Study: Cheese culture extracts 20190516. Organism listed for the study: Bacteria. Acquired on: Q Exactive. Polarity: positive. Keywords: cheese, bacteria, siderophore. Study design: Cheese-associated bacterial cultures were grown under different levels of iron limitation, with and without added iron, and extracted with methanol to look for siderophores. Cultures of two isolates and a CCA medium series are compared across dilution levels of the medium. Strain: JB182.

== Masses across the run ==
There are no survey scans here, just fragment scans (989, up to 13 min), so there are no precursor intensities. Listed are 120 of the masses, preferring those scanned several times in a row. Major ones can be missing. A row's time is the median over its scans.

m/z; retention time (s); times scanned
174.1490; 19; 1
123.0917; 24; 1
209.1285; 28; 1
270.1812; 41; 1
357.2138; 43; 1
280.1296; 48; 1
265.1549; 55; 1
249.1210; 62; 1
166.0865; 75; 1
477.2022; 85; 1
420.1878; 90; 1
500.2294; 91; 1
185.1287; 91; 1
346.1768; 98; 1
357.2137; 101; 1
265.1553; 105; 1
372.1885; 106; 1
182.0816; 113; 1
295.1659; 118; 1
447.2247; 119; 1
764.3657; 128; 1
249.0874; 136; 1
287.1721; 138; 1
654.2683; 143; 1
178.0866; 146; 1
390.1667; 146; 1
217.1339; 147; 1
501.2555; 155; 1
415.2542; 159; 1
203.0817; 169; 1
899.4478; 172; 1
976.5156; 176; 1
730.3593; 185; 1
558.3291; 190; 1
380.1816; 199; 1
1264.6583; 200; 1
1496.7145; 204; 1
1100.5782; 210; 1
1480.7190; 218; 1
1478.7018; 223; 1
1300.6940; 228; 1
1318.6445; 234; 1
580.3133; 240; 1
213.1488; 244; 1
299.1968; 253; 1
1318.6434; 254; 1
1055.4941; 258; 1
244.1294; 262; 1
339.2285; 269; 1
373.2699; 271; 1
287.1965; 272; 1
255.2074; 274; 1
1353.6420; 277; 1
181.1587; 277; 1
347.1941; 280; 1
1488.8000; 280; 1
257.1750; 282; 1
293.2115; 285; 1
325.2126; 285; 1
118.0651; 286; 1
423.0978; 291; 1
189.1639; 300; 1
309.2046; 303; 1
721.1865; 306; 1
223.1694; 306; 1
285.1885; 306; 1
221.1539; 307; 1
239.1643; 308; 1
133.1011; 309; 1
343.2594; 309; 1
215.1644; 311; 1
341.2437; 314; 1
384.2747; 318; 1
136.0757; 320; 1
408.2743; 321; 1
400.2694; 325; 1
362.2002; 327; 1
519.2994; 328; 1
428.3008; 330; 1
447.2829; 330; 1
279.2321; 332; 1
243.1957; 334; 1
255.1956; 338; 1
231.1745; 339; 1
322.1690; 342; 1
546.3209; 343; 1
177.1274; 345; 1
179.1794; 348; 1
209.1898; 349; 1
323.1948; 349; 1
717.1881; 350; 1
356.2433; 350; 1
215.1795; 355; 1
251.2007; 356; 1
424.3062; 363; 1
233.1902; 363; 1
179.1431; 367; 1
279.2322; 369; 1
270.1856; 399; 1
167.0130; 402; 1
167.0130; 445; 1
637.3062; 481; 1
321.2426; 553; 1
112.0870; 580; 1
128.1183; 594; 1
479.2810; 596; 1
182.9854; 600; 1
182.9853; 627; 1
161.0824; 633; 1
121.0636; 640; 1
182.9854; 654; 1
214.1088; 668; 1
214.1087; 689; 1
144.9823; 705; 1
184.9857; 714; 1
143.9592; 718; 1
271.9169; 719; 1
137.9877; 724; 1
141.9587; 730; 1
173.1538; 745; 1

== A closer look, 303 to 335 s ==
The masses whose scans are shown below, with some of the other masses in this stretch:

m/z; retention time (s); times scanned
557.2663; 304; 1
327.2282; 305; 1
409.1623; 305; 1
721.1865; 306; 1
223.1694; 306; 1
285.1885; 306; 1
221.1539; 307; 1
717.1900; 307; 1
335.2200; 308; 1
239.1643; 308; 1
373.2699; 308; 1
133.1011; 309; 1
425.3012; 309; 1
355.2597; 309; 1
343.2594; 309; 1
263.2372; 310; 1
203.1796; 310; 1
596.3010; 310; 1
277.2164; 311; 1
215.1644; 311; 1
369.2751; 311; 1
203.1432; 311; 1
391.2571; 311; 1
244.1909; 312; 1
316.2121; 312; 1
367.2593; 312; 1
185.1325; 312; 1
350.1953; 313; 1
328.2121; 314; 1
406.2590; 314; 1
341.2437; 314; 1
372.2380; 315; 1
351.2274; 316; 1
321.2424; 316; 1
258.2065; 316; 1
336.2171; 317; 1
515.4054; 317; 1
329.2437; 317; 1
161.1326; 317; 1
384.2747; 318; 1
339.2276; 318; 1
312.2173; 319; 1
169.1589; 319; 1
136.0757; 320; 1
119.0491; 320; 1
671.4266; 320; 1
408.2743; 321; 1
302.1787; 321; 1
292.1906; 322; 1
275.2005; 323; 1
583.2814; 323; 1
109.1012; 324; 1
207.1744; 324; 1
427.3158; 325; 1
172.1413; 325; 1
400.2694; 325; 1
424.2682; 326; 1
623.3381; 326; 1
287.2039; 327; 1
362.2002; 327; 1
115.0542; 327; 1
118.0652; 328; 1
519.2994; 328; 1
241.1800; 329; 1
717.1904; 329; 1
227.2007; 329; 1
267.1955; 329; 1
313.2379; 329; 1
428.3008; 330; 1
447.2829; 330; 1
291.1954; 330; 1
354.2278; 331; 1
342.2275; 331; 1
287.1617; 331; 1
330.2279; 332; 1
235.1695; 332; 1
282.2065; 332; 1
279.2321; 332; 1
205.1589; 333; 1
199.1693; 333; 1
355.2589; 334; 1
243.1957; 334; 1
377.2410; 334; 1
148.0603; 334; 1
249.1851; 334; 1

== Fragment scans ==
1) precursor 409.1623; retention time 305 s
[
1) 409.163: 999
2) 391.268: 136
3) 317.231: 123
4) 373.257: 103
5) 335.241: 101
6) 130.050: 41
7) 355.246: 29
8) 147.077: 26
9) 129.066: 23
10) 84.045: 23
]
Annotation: Composition C22H26NaO6+; not identified further. This ion alone may not settle the call.

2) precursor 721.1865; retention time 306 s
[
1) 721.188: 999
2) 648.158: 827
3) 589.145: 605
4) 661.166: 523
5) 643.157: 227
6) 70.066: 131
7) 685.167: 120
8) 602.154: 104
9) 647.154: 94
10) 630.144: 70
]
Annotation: Losses from the precursor: 2 H2O to 685.167, C2H4O2 to 661.166, C5H8O4 to 589.145. Fragments with one fitting formula: 70.066 C4H8N+. Often a marker: 70.066 (proline immonium); isomers are possible.

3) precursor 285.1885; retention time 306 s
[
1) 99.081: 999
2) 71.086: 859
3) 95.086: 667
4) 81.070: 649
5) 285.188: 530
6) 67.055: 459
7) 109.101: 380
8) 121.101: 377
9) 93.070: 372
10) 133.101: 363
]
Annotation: Formula candidates: C16H29O2S+, score 0.45. Fragments with one fitting formula: 121.101 C9H13+, 109.101 C8H13+, 99.081 C6H11O+, 95.086 C7H11+, 93.070 C7H9+, 81.070 C6H9+, 71.086 C5H11+, 67.055 C5H7+.

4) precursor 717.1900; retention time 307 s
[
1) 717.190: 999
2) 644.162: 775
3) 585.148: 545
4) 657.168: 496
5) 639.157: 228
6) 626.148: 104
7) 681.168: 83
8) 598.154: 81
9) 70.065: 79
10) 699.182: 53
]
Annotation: Losses from the precursor: 2 H2O to 681.168, C2H4O2 to 657.168, C5H8O4 to 585.148. Fragments with one fitting formula: 70.065 C4H8N+.

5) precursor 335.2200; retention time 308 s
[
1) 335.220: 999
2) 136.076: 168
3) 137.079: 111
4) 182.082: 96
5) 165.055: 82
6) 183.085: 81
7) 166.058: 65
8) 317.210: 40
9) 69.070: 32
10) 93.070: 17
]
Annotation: Composition C18H32NaO4+; not identified further. This ion alone may not settle the call.

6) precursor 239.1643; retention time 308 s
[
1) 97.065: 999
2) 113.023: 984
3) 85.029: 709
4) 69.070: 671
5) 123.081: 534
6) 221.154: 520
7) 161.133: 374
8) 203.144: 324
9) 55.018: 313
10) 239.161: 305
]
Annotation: Losses from the precursor: H2O to 221.154, 2 H2O to 203.144. Fragments with one fitting formula: 161.133 C12H17+, 123.081 C8H11O+, 113.023 C5H5O3+, 97.065 C6H9O+, 85.029 C4H5O2+, 69.070 C5H9+, 55.018 C3H3O+.

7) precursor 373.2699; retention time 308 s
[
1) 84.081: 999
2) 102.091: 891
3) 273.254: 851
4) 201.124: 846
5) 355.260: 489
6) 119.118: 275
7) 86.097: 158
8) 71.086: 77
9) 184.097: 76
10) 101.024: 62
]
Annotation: C19H37N2O5+; most likely C19H36N2O5 as [M+H]+. No structure assigned. Confidence 0.99. Likely class: Fatty Acyls.
Peak assignments:
- m/z 71.086 C5H11+
- m/z 84.081 C5H10N+
- m/z 86.097 C5H12N+
- m/z 101.024 C4H5O3+
- m/z 102.091 C5H12NO+
- m/z 119.118 C5H15N2O+
- m/z 184.097 C9H14NO3+
- m/z 201.124 C9H17N2O3+
- m/z 273.254 C15H33N2O2+
- m/z 355.260 C19H35N2O4+ (H2O lost)
Ranked candidates for C19H36N2O5 [M+H]+:
- CCCCCCCCCC(=O)NCCCCCN(O)C(=O)CCC(=O)O (in silico): 0.17
- not listed: 0.83

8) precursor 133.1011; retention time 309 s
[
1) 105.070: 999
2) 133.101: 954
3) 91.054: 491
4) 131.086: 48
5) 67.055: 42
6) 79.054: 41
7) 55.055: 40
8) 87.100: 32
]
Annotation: Composition C10H13+; not identified further. Confidence 1.00.
Peak assignments:
- m/z 67.055 C5H7+ (C5H6 lost)
- m/z 79.054 C6H7+ (C4H6 lost)
- m/z 91.054 C7H7+ (C3H6 lost)
- m/z 105.070 C8H9+ (C2H4 lost)
- m/z 133.101 precursor

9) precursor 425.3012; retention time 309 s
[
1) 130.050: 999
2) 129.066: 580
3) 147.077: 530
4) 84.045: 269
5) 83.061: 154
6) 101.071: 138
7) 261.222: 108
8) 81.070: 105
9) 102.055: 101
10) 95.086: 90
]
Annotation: C23H41N2O5+; most likely C23H40N2O5 as [M+H]+. No structure assigned. Confidence 0.90. Likely class: Carboxylic acids and derivatives.
Peak assignments:
- m/z 81.070 C6H9+
- m/z 83.061 C4H7N2+
- m/z 84.045 C4H6NO+
- m/z 95.086 C7H11+
- m/z 101.071 C4H9N2O+
- m/z 102.055 C4H8NO2+
- m/z 129.066 C5H9N2O2+
- m/z 130.050 C5H8NO3+
- m/z 147.077 C5H11N2O3+
- m/z 261.222 C18H29O+

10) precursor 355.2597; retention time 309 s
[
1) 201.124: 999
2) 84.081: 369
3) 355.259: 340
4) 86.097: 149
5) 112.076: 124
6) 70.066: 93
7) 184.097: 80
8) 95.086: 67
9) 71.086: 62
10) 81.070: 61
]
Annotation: Appears at about the same time as scan 7, and the two masses fit one molecule, C19H36N2O5, as [M+H]+ there and [M+H-H2O]+ here. That would make the ion C19H35N2O4+.
Peak assignments:
- m/z 70.066 C4H8N+
- m/z 71.086 C5H11+
- m/z 81.070 C6H9+
- m/z 84.081 C5H10N+
- m/z 86.097 C5H12N+
- m/z 95.086 C7H11+
- m/z 112.076 C6H10NO+
- m/z 184.097 C9H14NO3+
- m/z 201.124 C9H17N2O3+
- m/z 355.259 precursor

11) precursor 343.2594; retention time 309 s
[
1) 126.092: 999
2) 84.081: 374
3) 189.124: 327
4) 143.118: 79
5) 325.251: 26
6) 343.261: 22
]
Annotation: C18H35N2O4+; most likely C18H34N2O4 as [M+H]+. No structure assigned. Confidence 1.00. Likely class: Carboxylic acids and derivatives.
Peak assignments:
- m/z 84.081 C5H10N+
- m/z 126.092 C7H12NO+
- m/z 143.118 C7H15N2O+
- m/z 189.124 C8H17N2O3+
- m/z 343.261 precursor
Ranked candidates for C18H34N2O4 [M+H]+:
- CCCCCCCCCC(=O)NC(CCCCNC(C)=O)C(=O)O (in silico): 0.17
- CCCCCCCCCC(=O)NCCCCC(NC(C)=O)C(=O)O (in silico): 0.06
- not listed: 0.77

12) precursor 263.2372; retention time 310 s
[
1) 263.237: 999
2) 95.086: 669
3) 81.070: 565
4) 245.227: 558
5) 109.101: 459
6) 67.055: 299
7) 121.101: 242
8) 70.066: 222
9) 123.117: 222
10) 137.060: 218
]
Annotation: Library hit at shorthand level: FA 18:2 | C18H32O2 | [M+H-H2O]+. Class: fatty acid.
Peak assignments:
- m/z 81.070 C6H9+
- m/z 95.086 C7H11+
- m/z 109.101 C8H13+
- m/z 121.101 C9H13+
- m/z 123.117 C9H15+
- m/z 245.227 C18H29+ (H2O lost)
- m/z 263.237 precursor

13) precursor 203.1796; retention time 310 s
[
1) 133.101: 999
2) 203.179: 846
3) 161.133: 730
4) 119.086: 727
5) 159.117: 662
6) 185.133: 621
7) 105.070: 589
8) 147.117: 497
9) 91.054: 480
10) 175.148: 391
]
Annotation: Composition C15H23+; not identified further. Confidence 1.00.
Peak assignments:
- m/z 91.054 C7H7+
- m/z 105.070 C8H9+ (C7H14 lost)
- m/z 119.086 C9H11+ (C6H12 lost)
- m/z 133.101 C10H13+ (C5H10 lost)
- m/z 147.117 C11H15+ (C4H8 lost)
- m/z 159.117 C12H15+ (C3H8 lost)
- m/z 161.133 C12H17+ (C3H6 lost)
- m/z 175.148 C13H19+ (C2H4 lost)
- m/z 203.179 precursor

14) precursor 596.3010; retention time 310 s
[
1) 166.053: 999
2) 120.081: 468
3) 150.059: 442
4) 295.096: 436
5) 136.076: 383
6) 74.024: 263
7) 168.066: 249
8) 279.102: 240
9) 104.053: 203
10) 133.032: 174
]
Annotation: Formula candidates: C29H46N3O8S+, score 0.09. Fragments with one fitting formula: 168.066 C8H10NO3+, 136.076 C8H10NO+, 120.081 C8H10N+, 74.024 C2H4NO2+. Often a marker: 136.076 (tyrosine immonium), 120.081 (phenylalanine immonium); isomers are possible.

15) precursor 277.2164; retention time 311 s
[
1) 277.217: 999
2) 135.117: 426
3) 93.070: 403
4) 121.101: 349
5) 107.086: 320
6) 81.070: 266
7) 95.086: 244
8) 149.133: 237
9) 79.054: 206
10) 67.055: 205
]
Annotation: Composition C18H29O2+; not identified further. Confidence 1.00.
Peak assignments:
- m/z 67.055 C5H7+
- m/z 79.054 C6H7+
- m/z 81.070 C6H9+
- m/z 93.070 C7H9+
- m/z 95.086 C7H11+
- m/z 107.086 C8H11+
- m/z 121.101 C9H13+
- m/z 135.117 C10H15+
- m/z 149.133 C11H17+
- m/z 277.217 precursor

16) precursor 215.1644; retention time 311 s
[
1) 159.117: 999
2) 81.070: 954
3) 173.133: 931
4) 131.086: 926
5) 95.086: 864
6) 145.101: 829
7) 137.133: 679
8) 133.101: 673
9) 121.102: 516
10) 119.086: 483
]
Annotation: Fragments with one fitting formula: 137.133 C10H17+, 95.086 C7H11+, 81.070 C6H9+.

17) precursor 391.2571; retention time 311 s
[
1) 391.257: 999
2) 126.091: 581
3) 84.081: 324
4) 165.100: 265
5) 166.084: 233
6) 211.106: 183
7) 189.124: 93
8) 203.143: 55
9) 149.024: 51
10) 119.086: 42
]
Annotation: C20H36N2NaO4+; most likely C20H36N2O4 as [M+Na]+. No structure assigned. Confidence 0.81. Likely class: Carboxylic acids and derivatives. This ion alone may not settle the call.
Peak assignments:
- m/z 84.081 C5H10N+
- m/z 119.086 C9H11+
- m/z 126.091 C7H12NO+
- m/z 149.024 C8H5O3+
- m/z 165.100 C7H14N2NaO+
- m/z 166.084 C7H13NNaO2+
- m/z 189.124 C8H17N2O3+
- m/z 203.143 C14H19O+
- m/z 211.106 C8H16N2NaO3+
- m/z 391.257 precursor

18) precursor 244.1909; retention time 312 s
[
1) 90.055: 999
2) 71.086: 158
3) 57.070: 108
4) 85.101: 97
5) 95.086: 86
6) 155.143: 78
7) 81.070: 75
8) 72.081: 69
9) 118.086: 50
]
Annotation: C13H26NO3+; most likely C13H25NO3 as [M+H]+. No structure assigned. Confidence 0.99. Likely class: Carboxylic acids and derivatives.
Peak assignments:
- m/z 57.070 C4H9+
- m/z 71.086 C5H11+
- m/z 72.081 C4H10N+
- m/z 81.070 C6H9+
- m/z 85.101 C6H13+
- m/z 90.055 C3H8NO2+
- m/z 95.086 C7H11+
- m/z 118.086 C5H12NO2+
- m/z 155.143 C10H19O+ (C3H7NO2 lost)
Ranked candidates for C13H25NO3 [M+H]+:
- Ala-C10:0, CCCCCCCCCC(=O)NC(C)C(=O)O: 0.24
- not listed: 0.76

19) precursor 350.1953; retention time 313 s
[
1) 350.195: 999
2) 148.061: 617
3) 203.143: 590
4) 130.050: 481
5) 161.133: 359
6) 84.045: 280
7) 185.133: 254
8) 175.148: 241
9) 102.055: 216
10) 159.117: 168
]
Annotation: Tentative composition C17H29NNaO5+. This ion alone may not settle the call. Confidence 0.85.
Peak assignments:
- m/z 84.045 C4H6NO+
- m/z 102.055 C4H8NO2+
- m/z 130.050 C5H8NO3+
- m/z 148.061 C5H10NO4+
- m/z 159.117 C12H15+
- m/z 161.133 C12H17+
- m/z 175.148 C13H19+
- m/z 185.133 C14H17+
- m/z 203.143 C14H19O+
- m/z 350.195 precursor

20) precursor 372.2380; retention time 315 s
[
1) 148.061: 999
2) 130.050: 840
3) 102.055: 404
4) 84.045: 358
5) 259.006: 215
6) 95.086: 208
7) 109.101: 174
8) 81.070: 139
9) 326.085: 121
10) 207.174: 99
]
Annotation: C19H34NO6+; most likely C19H33NO6 as [M+H]+. No structure assigned. Confidence 0.85. Likely class: Carboxylic acids and derivatives.
Peak assignments:
- m/z 81.070 C6H9+
- m/z 84.045 C4H6NO+
- m/z 95.086 C7H11+
- m/z 102.055 C4H8NO2+
- m/z 109.101 C8H13+
- m/z 130.050 C5H8NO3+
- m/z 148.061 C5H10NO4+
- m/z 207.174 C14H23O+

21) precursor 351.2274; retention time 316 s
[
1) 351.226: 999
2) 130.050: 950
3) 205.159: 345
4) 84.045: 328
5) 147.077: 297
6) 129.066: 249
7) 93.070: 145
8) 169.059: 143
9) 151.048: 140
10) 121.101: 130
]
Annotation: [M+Na]+ of C17H32N2O4; a weak lead is 5-amino-2-(dodecanoylamino)-5-oxopentanoic acid, CCCCCCCCCCCC(=O)NC(CCC(N)=O)C(=O)O or something close to it. Confidence 0.54. Likely class: Carboxylic acids and derivatives.
Peak assignments:
- m/z 84.045 C4H6NO+
- m/z 93.070 C7H9+
- m/z 121.101 C9H13+
- m/z 129.066 C5H9N2O2+
- m/z 130.050 C5H8NO3+
- m/z 147.077 C5H11N2O3+
- m/z 151.048 C5H8N2NaO2+
- m/z 169.059 C5H10N2NaO3+
- m/z 205.159 C14H21O+
- m/z 351.226 precursor

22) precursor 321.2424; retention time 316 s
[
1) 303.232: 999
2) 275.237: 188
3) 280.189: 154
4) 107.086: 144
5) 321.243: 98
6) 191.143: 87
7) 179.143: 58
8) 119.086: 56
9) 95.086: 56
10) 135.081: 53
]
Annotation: [M+H]+ of C20H32O3; a weak lead is 12,15-Epoxy-13,14-dimethyloctadeca-12,14,16-trienoic acid, CC=Cc1oc(CCCCCCCCCCC(=O)O)c(C)c1C or something close to it. Confidence 0.55.
Peak assignments:
- m/z 95.086 C7H11+
- m/z 107.086 C8H11+
- m/z 119.086 C9H11+
- m/z 135.081 C9H11O+
- m/z 179.143 C12H19O+
- m/z 191.143 C13H19O+
- m/z 275.237 C19H31O+ (CH2O2 lost)
- m/z 303.232 C20H31O2+ (H2O lost)
- m/z 321.243 precursor

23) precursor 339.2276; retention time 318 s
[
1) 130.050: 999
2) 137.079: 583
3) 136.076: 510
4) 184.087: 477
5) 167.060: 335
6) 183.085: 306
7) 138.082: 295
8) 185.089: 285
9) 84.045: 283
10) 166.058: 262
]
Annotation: Fragments with one fitting formula: 136.076 C8H10NO+, 130.050 C5H8NO3+, 84.045 C4H6NO+. Often a marker: 136.076 (tyrosine immonium), 84.045 (glutamate or glutamine fragment); isomers are possible.

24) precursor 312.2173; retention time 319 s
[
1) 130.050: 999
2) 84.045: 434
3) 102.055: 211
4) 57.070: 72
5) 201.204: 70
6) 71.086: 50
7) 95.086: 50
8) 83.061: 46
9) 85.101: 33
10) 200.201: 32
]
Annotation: [M+H-H2O]+ of C17H31NO5; probably glutamate dodecanoic acid, CCCCCCCCCCCC(=O)NC(CCC(=O)O)C(=O)O or a near isomer. Confidence 0.79. Likely class: Carboxylic acids and derivatives.
Peak assignments:
- m/z 57.070 C4H9+
- m/z 71.086 C5H11+
- m/z 84.045 C4H6NO+
- m/z 95.086 C7H11+
- m/z 102.055 C4H8NO2+
- m/z 130.050 C5H8NO3+

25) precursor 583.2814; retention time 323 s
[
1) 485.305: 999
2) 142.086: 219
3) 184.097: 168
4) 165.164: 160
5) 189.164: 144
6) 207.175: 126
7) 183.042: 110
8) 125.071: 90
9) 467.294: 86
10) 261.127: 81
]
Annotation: Losses from the precursor: H3PO4 to 485.305. Fragments with one fitting formula: 165.164 C12H21+, 142.086 C7H12NO2+, 125.071 C6H9N2O+.

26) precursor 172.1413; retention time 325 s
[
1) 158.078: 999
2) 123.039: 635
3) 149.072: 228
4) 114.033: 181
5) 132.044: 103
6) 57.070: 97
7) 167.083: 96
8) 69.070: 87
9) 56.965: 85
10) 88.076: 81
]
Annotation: Unknown.

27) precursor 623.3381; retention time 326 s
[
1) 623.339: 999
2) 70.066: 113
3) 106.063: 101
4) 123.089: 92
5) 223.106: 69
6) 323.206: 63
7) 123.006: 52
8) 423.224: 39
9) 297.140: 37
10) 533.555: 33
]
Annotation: Likely deferrioxamine E, O=C1CCC(O)=NCCCCCN(O)C(=O)CCC(O)=NCCCCCN(O)C(=O)CCC(O)=NCCCCCN1O (C27H48N6O9, [M+Na]+). Confidence 0.82. Likely class: Macrolactams.
Peak assignments:
- m/z 70.066 C4H8N+
- m/z 106.063 C5H9NNa+
- m/z 123.006 C4H4NaO3+
- m/z 123.089 C5H12N2Na+
- m/z 223.106 C9H16N2NaO3+
- m/z 423.224 C20H31N4O6+
- m/z 623.339 precursor
Ranked candidates for C27H48N6O9 [M+Na]+:
- deferrioxamine E, O=C1CCC(O)=NCCCCCN(O)C(=O)CCC(O)=NCCCCCN(O)C(=O)CCC(O)=NCCCCCN1O: 0.82
- not listed: 0.18

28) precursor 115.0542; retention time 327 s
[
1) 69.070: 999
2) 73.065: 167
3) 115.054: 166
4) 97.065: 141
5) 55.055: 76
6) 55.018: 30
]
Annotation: No annotation.

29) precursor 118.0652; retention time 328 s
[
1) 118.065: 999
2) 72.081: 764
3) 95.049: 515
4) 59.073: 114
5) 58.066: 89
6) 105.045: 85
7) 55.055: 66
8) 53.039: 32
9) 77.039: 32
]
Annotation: Composition C8H8N+; not identified further.

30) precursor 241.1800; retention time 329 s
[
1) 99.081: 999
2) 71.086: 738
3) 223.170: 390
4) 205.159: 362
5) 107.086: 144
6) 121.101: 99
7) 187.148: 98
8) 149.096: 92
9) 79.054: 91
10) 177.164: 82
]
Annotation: A weak lead: FA 14:2;O, C14H24O3, [M+H]+. Confidence 0.58.
Peak assignments:
- m/z 71.086 C5H11+
- m/z 79.054 C6H7+
- m/z 99.081 C6H11O+
- m/z 107.086 C8H11+
- m/z 121.101 C9H13+
- m/z 177.164 C13H21+ (CH2O2 + H2O lost)
- m/z 187.148 C14H19+ (3 H2O lost)
- m/z 205.159 C14H21O+ (2 H2O lost)
- m/z 223.170 C14H23O2+ (H2O lost)

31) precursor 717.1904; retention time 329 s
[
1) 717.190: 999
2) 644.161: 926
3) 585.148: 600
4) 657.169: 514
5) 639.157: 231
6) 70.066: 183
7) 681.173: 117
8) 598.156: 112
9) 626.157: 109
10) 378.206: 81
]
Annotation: Losses from the precursor: C2H4O2 to 657.169, C5H8O4 to 585.148. Fragments with one fitting formula: 70.066 C4H8N+. Often a marker: 70.066 (proline immonium); isomers are possible.

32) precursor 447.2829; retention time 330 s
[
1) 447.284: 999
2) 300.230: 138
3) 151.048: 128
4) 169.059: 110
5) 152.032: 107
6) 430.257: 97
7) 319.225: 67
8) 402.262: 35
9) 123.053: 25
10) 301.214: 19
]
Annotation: Tentative composition C23H40N2NaO5+. Confidence 0.83. Likely class: Carboxylic acids and derivatives. This scan alone may not settle the call.
Peak assignments:
- m/z 123.053 C4H8N2NaO+
- m/z 151.048 C5H8N2NaO2+
- m/z 152.032 C5H7NNaO3+
- m/z 169.059 C5H10N2NaO3+
- m/z 300.230 C18H31NNaO+
- m/z 301.214 C18H30NaO2+
- m/z 319.225 C18H32NaO3+
- m/z 402.262 C22H37NNaO4+ (CH3NO lost)
- m/z 430.257 C23H37NNaO5+ (NH3 lost)
- m/z 447.284 precursor

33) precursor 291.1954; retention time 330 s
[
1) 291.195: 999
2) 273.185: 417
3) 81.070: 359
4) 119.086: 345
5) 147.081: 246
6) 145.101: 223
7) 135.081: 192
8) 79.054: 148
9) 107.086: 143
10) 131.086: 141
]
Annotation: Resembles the [M+H-2H2O]+ spectrum of FA 18:2;O3 (m/z 293.2111); the precursor differs by -H2. That gives C18H27O3+. Treat the relationship as a lead only.
Peak assignments:
- m/z 79.054 C6H7+
- m/z 81.070 C6H9+
- m/z 107.086 C8H11+
- m/z 119.086 C9H11+
- m/z 131.086 C10H11+
- m/z 135.081 C9H11O+
- m/z 145.101 C11H13+
- m/z 147.081 C10H11O+
- m/z 273.185 C18H25O2+ (H2O lost)
- m/z 291.195 precursor

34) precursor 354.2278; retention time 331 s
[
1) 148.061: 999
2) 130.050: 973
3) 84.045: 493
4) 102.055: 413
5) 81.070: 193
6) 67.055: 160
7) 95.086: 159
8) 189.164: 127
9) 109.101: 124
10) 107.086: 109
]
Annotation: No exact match. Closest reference: FA 13:1 amide of glutamic acid ([M+H]+ 342.2275), shifted by +12.0000 (+C). So [M+H]+ of C19H31NO5. Treat the relationship as a lead only.
Peak assignments:
- m/z 67.055 C5H7+
- m/z 81.070 C6H9+
- m/z 84.045 C4H6NO+
- m/z 95.086 C7H11+
- m/z 102.055 C4H8NO2+
- m/z 107.086 C8H11+
- m/z 109.101 C8H13+
- m/z 130.050 C5H8NO3+
- m/z 148.061 C5H10NO4+
- m/z 189.164 C14H21+

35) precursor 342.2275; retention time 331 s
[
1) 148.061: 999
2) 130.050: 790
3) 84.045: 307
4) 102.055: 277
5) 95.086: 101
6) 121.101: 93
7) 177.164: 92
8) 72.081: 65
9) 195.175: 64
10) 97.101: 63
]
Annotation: Composition C18H32NO5+; not identified further. Confidence 1.00. Likely class: Carboxylic acids and derivatives.
Peak assignments:
- m/z 72.081 C4H10N+
- m/z 84.045 C4H6NO+
- m/z 95.086 C7H11+
- m/z 97.101 C7H13+
- m/z 102.055 C4H8NO2+
- m/z 121.101 C9H13+
- m/z 130.050 C5H8NO3+
- m/z 148.061 C5H10NO4+
- m/z 177.164 C13H21+
- m/z 195.175 C13H23O+

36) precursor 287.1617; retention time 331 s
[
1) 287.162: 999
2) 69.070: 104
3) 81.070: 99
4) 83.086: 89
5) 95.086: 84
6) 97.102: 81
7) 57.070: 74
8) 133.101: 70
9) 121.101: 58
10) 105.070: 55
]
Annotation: Fragments with one fitting formula: 133.101 C10H13+, 121.101 C9H13+, 105.070 C8H9+, 97.102 C7H13+, 95.086 C7H11+, 83.086 C6H11+, 81.070 C6H9+, 69.070 C5H9+, 57.070 C4H9+.

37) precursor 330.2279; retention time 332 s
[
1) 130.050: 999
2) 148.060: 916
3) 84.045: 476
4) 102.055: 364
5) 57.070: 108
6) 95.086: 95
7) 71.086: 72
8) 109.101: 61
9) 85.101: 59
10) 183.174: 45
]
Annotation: [M+H]+, C17H31NO5, C(CC(NC(=O)CCCCCCCCCCC)C(=O)O)C(=O)O, glutamate dodecanoic acid [level 2] The spectrum does not place double bonds or branches.
Peak assignments:
- m/z 57.070 C4H9+
- m/z 71.086 C5H11+
- m/z 84.045 C4H6NO+
- m/z 85.101 C6H13+
- m/z 95.086 C7H11+
- m/z 102.055 C4H8NO2+
- m/z 109.101 C8H13+
- m/z 130.050 C5H8NO3+
- m/z 148.060 C5H10NO4+
- m/z 183.174 C12H23O+

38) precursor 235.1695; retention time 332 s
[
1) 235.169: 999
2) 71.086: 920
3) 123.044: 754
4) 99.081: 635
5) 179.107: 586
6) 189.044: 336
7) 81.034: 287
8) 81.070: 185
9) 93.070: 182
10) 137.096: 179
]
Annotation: Composition C15H23O2+; not identified further. Confidence 1.00.
Peak assignments:
- m/z 71.086 C5H11+
- m/z 81.034 C5H5O+
- m/z 81.070 C6H9+
- m/z 93.070 C7H9+
- m/z 99.081 C6H11O+
- m/z 123.044 C7H7O2+
- m/z 137.096 C9H13O+ (C6H10O lost)
- m/z 179.107 C11H15O2+ (C4H8 lost)
- m/z 235.169 precursor

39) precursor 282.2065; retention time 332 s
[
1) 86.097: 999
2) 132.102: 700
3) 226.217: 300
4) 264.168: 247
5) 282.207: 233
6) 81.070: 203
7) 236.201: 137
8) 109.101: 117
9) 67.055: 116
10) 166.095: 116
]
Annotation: C16H28NO3+; most likely C16H27NO3 as [M+H]+. No structure assigned. Confidence 0.91. Likely class: Carboxylic acids and derivatives.
Peak assignments:
- m/z 67.055 C5H7+
- m/z 81.070 C6H9+
- m/z 86.097 C5H12N+
- m/z 109.101 C8H13+
- m/z 132.102 C6H14NO2+
- m/z 226.217 C14H28NO+ (C2O2 lost)
- m/z 236.201 C15H26NO+ (CH2O2 lost)
- m/z 282.207 precursor

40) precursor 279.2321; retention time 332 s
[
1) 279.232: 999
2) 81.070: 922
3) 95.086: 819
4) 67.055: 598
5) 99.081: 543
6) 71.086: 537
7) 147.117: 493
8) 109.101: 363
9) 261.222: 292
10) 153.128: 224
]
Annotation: Composition C18H31O2+; not identified further. Confidence 1.00. Likely class: Fatty Acyls.
Peak assignments:
- m/z 67.055 C5H7+
- m/z 71.086 C5H11+
- m/z 81.070 C6H9+
- m/z 95.086 C7H11+
- m/z 99.081 C6H11O+
- m/z 109.101 C8H13+
- m/z 147.117 C11H15+
- m/z 153.128 C10H17O+
- m/z 261.222 C18H29O+ (H2O lost)
- m/z 279.232 precursor

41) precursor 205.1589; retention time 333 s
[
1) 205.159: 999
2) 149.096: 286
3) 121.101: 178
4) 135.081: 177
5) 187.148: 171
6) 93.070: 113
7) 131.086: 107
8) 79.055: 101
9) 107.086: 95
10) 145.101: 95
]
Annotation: Elutes with scan 30, and together they fit one molecule, C14H24O3, as [M+H]+ there and [M+H-2H2O]+ here. The ion is then C14H21O+.
Peak assignments:
- m/z 79.055 C6H7+
- m/z 93.070 C7H9+
- m/z 107.086 C8H11+ (C6H10O lost)
- m/z 121.101 C9H13+ (C5H8O lost)
- m/z 131.086 C10H11+ (C4H10O lost)
- m/z 135.081 C9H11O+ (C5H10 lost)
- m/z 145.101 C11H13+ (C3H8O lost)
- m/z 149.096 C10H13O+ (C4H8 lost)
- m/z 187.148 C14H19+ (H2O lost)
- m/z 205.159 precursor

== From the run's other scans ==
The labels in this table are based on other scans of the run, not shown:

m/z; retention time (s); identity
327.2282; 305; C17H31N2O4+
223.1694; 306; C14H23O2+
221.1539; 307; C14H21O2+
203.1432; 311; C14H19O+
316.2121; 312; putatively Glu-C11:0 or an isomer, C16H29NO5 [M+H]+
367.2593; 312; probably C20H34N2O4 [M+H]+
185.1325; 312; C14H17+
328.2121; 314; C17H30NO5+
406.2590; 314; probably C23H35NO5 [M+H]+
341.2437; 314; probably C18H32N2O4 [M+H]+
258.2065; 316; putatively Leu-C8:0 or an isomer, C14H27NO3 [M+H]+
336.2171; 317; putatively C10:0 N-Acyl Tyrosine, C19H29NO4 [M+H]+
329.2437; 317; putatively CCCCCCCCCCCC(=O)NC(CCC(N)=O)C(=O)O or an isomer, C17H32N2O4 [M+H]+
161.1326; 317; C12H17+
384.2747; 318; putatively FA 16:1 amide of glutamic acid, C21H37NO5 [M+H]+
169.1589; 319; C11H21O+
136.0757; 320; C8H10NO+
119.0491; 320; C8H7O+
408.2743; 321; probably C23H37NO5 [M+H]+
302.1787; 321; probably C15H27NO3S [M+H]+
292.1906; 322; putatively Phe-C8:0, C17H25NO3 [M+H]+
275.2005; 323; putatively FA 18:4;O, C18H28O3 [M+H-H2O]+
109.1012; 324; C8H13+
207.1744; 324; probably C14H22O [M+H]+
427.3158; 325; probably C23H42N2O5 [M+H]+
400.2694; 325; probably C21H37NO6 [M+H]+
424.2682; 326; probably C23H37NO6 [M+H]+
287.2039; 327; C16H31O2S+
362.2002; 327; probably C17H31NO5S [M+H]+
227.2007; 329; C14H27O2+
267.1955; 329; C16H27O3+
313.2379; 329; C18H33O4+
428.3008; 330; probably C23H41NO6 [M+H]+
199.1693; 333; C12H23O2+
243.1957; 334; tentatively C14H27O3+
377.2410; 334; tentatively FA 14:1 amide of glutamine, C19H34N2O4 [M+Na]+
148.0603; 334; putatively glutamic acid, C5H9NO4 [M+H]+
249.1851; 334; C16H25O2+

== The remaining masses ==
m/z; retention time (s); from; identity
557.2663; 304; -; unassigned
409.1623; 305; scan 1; probably C22H26NaO6+
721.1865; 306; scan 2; unassigned
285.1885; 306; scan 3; unassigned
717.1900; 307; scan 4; unassigned
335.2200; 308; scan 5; probably C18H32NaO4+
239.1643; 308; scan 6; unassigned
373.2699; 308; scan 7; probably C19H36N2O5 [M+H]+
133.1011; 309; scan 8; C10H13+
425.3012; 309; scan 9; probably C23H40N2O5 [M+H]+
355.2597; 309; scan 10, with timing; probably [M+H-H2O]+ of the molecule that gives 373.2699 (C19H36N2O5)
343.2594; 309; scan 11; probably C18H34N2O4 [M+H]+
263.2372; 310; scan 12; putatively FA 18:2, C18H32O2 [M+H-H2O]+
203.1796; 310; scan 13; C15H23+
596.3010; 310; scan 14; unassigned
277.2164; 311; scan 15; C18H29O2+
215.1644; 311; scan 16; unassigned
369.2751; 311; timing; probably [M+H]+ of the molecule that gives 391.2571 (C20H36N2O4)
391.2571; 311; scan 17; probably C20H36N2O4 [M+Na]+
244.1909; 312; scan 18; probably C13H25NO3 [M+H]+
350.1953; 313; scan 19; tentatively C17H29NNaO5+
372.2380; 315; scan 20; probably C19H33NO6 [M+H]+
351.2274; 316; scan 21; tentatively 5-amino-2-(dodecanoylamino)-5-oxopentanoic acid or an isomer, C17H32N2O4 [M+Na]+
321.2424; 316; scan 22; tentatively 12,15-Epoxy-13,14-dimethyloctadeca-12,14,16-trienoic acid or an isomer, C20H32O3 [M+H]+
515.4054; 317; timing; probably [2M+H]+ of the molecule that gives 258.2065 (putatively Leu-C8:0 or an isomer)
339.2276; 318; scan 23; unassigned
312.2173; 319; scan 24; likely glutamate dodecanoic acid or an isomer, C17H31NO5 [M+H-H2O]+
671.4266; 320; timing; probably [2M+H]+ of the molecule that gives 336.2171 (putatively C10:0 N-Acyl Tyrosine)
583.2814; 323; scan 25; unassigned
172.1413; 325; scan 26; unassigned
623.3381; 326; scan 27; likely deferrioxamine E, C27H48N6O9 [M+Na]+
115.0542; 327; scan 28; unassigned
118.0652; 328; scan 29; probably C8H8N+
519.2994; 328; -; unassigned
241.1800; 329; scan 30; tentatively FA 14:2;O, C14H24O3 [M+H]+
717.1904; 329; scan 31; unassigned
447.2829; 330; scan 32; tentatively C23H40N2NaO5+
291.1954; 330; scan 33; C18H27O3+
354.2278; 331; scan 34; probably C19H31NO5 [M+H]+
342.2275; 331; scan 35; C18H32NO5+
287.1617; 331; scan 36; unassigned
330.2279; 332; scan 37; putatively glutamate dodecanoic acid or an isomer, C17H31NO5 [M+H]+
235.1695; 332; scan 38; C15H23O2+
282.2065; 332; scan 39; probably C16H27NO3 [M+H]+
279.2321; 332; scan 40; C18H31O2+
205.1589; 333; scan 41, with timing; probably [M+H-2H2O]+ of the molecule that gives 241.1800 (tentatively FA 14:2;O)
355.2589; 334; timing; probably [M+H]+ of the molecule that gives 377.2410 (tentatively FA 14:1 amide of glutamine)

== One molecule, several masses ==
- At 308 s, 2 masses probably come from one molecule, C19H36N2O5: 373.2699 [M+H]+ and 355.2597 [M+H-H2O]+.
- At 311 s, 2 masses probably come from one molecule, C20H36N2O4: 391.2571 [M+Na]+ and 369.2751 [M+H]+.
- At 316 s, 2 masses probably come from one molecule, putatively Leu-C8:0 or an isomer (C14H27NO3): 258.2065 [M+H]+ and 515.4054 [2M+H]+.
- At 317 s, 2 masses probably come from one molecule, putatively C10:0 N-Acyl Tyrosine (C19H29NO4): 336.2171 [M+H]+ and 671.4266 [2M+H]+.
- At 329 s, 2 masses probably come from one molecule, tentatively FA 14:2;O (C14H24O3): 241.1800 [M+H]+ and 205.1589 [M+H-2H2O]+.
- At 334 s, 2 masses probably come from one molecule, tentatively FA 14:1 amide of glutamine (C19H34N2O4): 377.2410 [M+Na]+ and 355.2589 [M+H]+.